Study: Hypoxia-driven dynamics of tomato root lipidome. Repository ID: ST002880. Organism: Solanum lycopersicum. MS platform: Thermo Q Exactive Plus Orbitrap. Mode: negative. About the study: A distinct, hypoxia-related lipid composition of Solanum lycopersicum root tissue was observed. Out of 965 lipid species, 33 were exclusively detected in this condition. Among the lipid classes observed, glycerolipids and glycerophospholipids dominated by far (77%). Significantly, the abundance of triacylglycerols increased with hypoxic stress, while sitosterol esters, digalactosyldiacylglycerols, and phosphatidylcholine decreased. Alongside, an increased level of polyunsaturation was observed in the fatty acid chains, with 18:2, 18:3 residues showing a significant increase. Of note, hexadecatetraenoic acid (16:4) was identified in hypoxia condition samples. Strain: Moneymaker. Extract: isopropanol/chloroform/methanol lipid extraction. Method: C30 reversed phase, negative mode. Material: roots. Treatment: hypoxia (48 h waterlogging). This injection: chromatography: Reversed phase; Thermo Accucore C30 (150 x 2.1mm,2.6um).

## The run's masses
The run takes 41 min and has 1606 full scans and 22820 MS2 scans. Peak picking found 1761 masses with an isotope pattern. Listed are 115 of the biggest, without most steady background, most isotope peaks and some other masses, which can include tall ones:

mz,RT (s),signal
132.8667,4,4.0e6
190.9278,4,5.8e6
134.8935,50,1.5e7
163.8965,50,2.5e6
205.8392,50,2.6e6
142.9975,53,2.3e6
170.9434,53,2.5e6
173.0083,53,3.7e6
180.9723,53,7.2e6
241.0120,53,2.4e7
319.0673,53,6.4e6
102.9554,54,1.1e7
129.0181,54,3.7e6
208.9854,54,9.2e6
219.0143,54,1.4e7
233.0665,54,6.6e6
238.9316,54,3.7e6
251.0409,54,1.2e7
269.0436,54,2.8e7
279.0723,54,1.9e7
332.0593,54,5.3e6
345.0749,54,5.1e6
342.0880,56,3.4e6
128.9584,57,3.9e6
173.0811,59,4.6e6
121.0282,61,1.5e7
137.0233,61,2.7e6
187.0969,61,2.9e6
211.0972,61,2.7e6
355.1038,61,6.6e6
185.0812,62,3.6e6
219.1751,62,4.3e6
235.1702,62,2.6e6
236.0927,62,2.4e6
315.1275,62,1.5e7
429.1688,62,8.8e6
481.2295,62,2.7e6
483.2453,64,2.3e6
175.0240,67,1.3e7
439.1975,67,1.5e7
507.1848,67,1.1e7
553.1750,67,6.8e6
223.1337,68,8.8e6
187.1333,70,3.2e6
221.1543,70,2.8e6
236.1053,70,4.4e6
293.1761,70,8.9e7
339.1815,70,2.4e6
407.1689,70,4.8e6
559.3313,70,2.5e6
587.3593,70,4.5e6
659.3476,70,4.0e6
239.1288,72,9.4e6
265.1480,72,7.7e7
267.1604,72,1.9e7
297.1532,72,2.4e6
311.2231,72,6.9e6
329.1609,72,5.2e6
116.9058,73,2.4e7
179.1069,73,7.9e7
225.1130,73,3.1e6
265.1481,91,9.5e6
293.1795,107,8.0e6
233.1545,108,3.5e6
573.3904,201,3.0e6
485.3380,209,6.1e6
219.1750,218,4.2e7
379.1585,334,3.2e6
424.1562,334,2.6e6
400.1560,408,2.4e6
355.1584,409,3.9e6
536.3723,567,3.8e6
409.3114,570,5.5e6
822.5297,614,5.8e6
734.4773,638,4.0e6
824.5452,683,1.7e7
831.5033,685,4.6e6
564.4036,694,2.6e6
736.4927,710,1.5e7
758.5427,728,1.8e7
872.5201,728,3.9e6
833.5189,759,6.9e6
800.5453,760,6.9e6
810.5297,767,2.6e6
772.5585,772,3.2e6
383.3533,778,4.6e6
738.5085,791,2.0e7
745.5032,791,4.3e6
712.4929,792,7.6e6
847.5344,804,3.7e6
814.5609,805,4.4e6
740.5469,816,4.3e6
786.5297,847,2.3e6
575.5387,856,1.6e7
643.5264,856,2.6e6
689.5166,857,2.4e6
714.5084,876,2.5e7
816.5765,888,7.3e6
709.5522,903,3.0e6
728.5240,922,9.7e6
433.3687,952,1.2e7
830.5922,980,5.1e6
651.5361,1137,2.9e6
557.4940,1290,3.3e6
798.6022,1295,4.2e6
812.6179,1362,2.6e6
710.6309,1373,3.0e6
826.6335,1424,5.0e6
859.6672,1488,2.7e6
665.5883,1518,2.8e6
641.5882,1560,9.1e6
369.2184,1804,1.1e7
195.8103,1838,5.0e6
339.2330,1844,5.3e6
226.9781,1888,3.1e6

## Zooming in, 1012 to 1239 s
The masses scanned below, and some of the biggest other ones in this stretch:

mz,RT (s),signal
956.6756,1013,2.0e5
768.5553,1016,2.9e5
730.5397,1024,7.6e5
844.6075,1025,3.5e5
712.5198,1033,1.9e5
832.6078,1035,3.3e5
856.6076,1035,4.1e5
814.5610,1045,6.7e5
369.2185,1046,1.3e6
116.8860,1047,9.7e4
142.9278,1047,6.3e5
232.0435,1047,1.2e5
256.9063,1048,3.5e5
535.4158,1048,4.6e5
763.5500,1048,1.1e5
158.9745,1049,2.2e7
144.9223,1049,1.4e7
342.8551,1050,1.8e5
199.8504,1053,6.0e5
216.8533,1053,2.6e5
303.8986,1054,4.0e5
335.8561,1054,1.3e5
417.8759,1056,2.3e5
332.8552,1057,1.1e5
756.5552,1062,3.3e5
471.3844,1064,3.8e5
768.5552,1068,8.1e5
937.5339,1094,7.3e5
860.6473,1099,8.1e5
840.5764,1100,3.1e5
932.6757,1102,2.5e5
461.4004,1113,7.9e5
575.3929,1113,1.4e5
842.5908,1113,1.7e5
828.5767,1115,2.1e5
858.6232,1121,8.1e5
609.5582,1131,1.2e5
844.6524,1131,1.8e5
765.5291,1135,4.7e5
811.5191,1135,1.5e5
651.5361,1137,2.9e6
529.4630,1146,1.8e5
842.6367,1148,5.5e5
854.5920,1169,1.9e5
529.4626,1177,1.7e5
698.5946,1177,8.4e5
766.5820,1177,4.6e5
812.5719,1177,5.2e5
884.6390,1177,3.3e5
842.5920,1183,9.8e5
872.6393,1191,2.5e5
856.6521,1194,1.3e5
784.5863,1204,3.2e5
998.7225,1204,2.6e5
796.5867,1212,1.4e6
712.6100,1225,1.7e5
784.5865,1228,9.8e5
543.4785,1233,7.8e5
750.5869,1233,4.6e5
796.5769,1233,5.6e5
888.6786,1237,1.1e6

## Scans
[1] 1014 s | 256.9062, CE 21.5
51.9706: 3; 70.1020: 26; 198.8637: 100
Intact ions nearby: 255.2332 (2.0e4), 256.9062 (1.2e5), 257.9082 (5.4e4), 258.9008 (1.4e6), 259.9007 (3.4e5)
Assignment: Reads as inorganic or metal-containing ion.

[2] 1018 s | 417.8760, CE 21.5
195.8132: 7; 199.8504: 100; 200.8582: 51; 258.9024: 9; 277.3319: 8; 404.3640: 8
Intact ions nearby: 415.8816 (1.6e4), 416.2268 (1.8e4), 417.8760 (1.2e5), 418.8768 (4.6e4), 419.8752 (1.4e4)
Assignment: Reads as inorganic or metal-containing ion.

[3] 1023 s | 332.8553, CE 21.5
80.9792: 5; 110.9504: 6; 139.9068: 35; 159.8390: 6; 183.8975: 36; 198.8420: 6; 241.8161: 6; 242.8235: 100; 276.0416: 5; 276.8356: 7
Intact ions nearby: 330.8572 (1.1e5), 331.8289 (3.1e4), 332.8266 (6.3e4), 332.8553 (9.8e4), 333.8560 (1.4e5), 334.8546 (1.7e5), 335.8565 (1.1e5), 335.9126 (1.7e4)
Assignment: Reads as inorganic or metal-containing ion.

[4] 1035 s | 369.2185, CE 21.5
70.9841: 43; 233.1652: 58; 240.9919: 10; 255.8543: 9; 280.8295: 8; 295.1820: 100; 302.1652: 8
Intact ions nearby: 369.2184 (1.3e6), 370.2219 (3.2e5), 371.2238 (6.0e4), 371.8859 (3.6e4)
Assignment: Ion formula probably C22H29N2O3-. This scan alone may not settle the call.
Assigned peaks:
m/z 295.1820 C19H23N2O- (C3H6O2 lost)
m/z 233.1652 C14H21N2O-

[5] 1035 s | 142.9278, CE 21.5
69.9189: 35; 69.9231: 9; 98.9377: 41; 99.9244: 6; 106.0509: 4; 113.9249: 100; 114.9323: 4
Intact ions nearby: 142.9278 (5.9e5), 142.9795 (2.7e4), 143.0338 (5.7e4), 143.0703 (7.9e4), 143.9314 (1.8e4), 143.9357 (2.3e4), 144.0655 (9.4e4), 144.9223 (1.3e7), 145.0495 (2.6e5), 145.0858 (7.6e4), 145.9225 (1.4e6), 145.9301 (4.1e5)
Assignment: Reads as inorganic or metal-containing ion. This scan alone may not settle the call.

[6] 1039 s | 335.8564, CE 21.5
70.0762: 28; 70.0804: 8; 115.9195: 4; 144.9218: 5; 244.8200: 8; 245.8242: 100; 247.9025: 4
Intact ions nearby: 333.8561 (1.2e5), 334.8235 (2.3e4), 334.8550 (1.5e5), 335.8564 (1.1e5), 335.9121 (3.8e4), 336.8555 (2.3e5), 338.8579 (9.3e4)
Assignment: Reads as inorganic or metal-containing ion.

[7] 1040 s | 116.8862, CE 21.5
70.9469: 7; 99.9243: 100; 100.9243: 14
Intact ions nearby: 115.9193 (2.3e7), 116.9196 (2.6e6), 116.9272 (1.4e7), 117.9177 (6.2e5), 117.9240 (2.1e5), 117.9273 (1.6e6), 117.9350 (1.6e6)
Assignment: Reads as inorganic or metal-containing ion. This scan alone may not settle the call. The spectrum may be mixed.

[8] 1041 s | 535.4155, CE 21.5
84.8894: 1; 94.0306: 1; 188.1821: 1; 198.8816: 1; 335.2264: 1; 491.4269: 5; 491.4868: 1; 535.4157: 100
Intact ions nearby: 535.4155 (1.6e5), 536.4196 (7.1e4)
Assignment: Ion formula probably C36H55O3-. This scan alone may not settle the call.

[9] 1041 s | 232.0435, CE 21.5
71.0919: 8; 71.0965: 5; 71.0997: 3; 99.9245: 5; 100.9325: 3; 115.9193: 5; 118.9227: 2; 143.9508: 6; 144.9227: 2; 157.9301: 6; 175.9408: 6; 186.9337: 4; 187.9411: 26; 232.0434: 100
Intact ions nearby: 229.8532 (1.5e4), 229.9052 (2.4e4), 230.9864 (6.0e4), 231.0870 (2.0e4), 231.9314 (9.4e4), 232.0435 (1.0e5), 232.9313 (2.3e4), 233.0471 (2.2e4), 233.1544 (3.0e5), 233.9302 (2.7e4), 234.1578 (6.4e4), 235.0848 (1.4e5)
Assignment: Reads as inorganic or metal-containing ion.

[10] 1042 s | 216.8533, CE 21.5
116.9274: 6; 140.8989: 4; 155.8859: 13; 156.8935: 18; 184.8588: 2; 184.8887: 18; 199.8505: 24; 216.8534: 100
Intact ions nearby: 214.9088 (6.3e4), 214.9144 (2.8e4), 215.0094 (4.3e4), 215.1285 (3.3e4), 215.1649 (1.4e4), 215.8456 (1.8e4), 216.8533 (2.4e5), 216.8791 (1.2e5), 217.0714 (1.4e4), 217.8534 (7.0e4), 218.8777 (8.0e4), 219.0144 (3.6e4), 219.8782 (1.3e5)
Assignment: Reads as inorganic or metal-containing ion.

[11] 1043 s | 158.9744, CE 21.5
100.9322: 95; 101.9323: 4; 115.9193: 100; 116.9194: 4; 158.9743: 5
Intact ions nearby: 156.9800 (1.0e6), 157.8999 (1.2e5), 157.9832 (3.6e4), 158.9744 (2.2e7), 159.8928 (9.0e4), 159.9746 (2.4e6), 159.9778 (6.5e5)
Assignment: Reads as inorganic or metal-containing ion.

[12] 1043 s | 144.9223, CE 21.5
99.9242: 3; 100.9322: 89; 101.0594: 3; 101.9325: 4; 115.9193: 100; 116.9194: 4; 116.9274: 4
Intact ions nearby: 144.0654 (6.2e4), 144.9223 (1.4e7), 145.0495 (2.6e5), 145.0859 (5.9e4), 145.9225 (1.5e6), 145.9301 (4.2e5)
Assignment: Reads as inorganic or metal-containing ion.

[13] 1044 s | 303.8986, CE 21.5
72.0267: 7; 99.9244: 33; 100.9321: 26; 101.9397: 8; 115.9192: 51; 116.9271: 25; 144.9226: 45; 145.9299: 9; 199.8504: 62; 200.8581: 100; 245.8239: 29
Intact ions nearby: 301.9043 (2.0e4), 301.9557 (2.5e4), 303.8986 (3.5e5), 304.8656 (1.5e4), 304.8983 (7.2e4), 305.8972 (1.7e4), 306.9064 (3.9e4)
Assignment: Reads as inorganic or metal-containing ion.

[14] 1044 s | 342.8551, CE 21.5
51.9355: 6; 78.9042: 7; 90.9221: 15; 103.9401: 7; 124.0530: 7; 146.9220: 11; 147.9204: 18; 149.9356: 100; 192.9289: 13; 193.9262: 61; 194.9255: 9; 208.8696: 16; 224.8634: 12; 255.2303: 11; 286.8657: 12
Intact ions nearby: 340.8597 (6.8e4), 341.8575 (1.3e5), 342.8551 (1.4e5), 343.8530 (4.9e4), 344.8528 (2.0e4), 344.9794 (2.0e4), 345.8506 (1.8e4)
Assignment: Reads as inorganic or metal-containing ion.

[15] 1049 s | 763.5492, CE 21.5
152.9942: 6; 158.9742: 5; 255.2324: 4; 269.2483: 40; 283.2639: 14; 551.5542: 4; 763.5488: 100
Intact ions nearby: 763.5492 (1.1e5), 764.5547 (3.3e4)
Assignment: C41H80O10P-; most likely C41H81O10P as [M-H]-. No structure assigned. Likely class: Glycerophospholipids.
Assigned peaks:
m/z 763.5488 precursor
m/z 283.2639 C18H35O2-
m/z 269.2483 C17H33O2-
m/z 255.2324 C16H31O2-

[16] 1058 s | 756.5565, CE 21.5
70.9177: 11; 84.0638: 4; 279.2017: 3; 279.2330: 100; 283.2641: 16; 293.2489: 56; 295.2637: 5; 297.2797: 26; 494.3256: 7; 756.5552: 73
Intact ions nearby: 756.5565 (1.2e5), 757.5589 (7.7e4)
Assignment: Composition C42H79NO8P-; not identified further. Likely class: Glycerophospholipids.
Assigned peaks:
m/z 756.5552 precursor
m/z 494.3256 C24H49NO7P-
m/z 297.2797 C19H37O2-
m/z 295.2637 C19H35O2-
m/z 293.2489 C19H33O2-
m/z 283.2641 C18H35O2-
m/z 279.2330 C18H31O2-

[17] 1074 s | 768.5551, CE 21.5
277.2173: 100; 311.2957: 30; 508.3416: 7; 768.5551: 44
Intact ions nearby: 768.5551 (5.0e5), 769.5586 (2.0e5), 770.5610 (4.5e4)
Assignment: phosphatidylethanolamine; PE 18:3_20:0; C43H80NO8P; [M-H]-. Chain lengths come from the fragments; sn-positions and double-bond positions are open.
Assigned peaks:
m/z 768.5551 precursor
m/z 508.3416 C25H51NO7P-
m/z 311.2957 C20H39O2-
m/z 277.2173 C18H29O2-

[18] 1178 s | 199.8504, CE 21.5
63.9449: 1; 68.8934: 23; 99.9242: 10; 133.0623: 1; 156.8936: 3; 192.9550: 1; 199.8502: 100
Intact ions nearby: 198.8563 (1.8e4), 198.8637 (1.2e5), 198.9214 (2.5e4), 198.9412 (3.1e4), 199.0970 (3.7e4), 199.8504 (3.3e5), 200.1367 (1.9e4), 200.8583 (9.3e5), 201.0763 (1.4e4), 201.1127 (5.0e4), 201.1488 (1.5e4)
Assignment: Reads as inorganic or metal-containing ion.

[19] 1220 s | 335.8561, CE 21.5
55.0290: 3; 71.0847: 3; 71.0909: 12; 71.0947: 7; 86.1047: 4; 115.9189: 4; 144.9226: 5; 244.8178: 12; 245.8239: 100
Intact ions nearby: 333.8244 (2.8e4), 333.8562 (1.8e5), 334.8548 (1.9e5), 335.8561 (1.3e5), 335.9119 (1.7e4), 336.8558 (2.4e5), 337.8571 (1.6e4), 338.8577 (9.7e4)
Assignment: Reads as inorganic or metal-containing ion.

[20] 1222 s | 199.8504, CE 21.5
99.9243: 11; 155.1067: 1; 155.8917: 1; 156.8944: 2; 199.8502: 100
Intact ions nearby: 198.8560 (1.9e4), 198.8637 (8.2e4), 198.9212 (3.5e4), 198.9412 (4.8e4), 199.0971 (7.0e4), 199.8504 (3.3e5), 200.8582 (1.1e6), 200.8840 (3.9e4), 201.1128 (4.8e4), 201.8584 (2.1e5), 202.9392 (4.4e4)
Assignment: Reads as inorganic or metal-containing ion.

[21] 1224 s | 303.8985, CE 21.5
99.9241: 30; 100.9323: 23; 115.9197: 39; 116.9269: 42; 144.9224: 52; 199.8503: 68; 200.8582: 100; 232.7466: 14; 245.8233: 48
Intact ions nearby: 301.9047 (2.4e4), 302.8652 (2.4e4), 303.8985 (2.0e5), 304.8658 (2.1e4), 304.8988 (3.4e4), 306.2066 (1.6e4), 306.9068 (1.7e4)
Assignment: Reads as inorganic or metal-containing ion.

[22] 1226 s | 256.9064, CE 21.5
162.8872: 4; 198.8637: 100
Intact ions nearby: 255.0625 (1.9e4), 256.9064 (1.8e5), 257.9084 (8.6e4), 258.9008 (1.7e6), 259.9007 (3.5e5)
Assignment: Reads as inorganic or metal-containing ion. This scan alone may not settle the call.

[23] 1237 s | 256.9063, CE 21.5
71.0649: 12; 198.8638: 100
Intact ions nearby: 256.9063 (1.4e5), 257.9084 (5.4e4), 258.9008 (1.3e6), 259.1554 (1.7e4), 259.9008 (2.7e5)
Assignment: Reads as inorganic or metal-containing ion. This scan alone may not settle the call.

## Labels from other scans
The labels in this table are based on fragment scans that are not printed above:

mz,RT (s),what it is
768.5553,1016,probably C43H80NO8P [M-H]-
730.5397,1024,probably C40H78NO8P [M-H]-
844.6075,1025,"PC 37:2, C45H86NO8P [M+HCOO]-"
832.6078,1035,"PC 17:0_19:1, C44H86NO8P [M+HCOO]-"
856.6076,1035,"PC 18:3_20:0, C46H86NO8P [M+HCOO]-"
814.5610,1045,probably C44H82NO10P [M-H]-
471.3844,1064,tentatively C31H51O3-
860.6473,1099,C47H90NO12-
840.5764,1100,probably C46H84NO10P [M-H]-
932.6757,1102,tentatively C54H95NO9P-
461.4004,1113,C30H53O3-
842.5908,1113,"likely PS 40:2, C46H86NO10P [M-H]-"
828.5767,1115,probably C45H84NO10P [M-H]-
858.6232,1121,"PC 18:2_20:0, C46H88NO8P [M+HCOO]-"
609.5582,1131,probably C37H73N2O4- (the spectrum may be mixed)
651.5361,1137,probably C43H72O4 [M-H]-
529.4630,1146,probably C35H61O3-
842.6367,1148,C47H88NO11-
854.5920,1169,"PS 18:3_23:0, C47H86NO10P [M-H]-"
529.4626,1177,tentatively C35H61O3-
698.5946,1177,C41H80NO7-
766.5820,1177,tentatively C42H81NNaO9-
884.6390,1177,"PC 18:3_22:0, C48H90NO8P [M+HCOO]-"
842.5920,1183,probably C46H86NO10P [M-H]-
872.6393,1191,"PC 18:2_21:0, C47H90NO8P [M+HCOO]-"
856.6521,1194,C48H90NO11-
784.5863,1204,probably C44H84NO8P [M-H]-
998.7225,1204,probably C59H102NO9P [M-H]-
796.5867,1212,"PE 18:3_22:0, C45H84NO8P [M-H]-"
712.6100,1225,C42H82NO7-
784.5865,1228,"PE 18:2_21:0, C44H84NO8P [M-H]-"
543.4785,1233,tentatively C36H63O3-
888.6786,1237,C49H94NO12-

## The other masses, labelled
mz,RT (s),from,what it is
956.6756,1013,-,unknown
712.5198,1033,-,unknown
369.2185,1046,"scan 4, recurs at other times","tentatively C22H29N2O3- (perhaps background, or a peak's tail)"
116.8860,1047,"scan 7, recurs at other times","probably an inorganic or metal-containing ion (perhaps background, or a peak's tail)"
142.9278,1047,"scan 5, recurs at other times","probably an inorganic or metal-containing ion (perhaps background, or a peak's tail)"
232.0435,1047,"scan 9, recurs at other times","probably an inorganic or metal-containing ion (perhaps background, or a peak's tail)"
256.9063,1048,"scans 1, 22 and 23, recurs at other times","probably an inorganic or metal-containing ion (perhaps background, or a peak's tail)"
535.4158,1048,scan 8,tentatively C36H55O3-
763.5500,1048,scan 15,probably C41H81O10P [M-H]-
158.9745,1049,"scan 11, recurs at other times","probably an inorganic or metal-containing ion (perhaps background, or a peak's tail)"
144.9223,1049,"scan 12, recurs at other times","probably an inorganic or metal-containing ion (perhaps background, or a peak's tail)"
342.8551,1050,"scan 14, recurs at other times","probably an inorganic or metal-containing ion (perhaps background, or a peak's tail)"
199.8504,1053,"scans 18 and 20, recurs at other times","probably an inorganic or metal-containing ion (perhaps background, or a peak's tail)"
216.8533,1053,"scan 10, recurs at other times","probably an inorganic or metal-containing ion (perhaps background, or a peak's tail)"
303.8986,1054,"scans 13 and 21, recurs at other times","probably an inorganic or metal-containing ion (perhaps background, or a peak's tail)"
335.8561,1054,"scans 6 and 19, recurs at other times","probably an inorganic or metal-containing ion (perhaps background, or a peak's tail)"
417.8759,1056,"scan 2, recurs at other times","probably an inorganic or metal-containing ion (perhaps background, or a peak's tail)"
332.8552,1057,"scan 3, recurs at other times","probably an inorganic or metal-containing ion (perhaps background, or a peak's tail)"
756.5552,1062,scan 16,C42H79NO8P-
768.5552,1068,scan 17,"PE 18:3_20:0, C43H80NO8P [M-H]-"
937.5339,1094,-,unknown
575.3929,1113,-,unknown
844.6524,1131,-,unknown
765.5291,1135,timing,probably [M+CF3COO]- of the molecule that gives 651.5361 (C43H72O4)
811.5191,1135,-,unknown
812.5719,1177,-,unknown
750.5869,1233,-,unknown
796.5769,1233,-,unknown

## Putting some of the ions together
- At 1137 s, 2 masses probably come from one molecule, C43H72O4: 651.5361 [M-H]- and 765.5291 [M+CF3COO]-.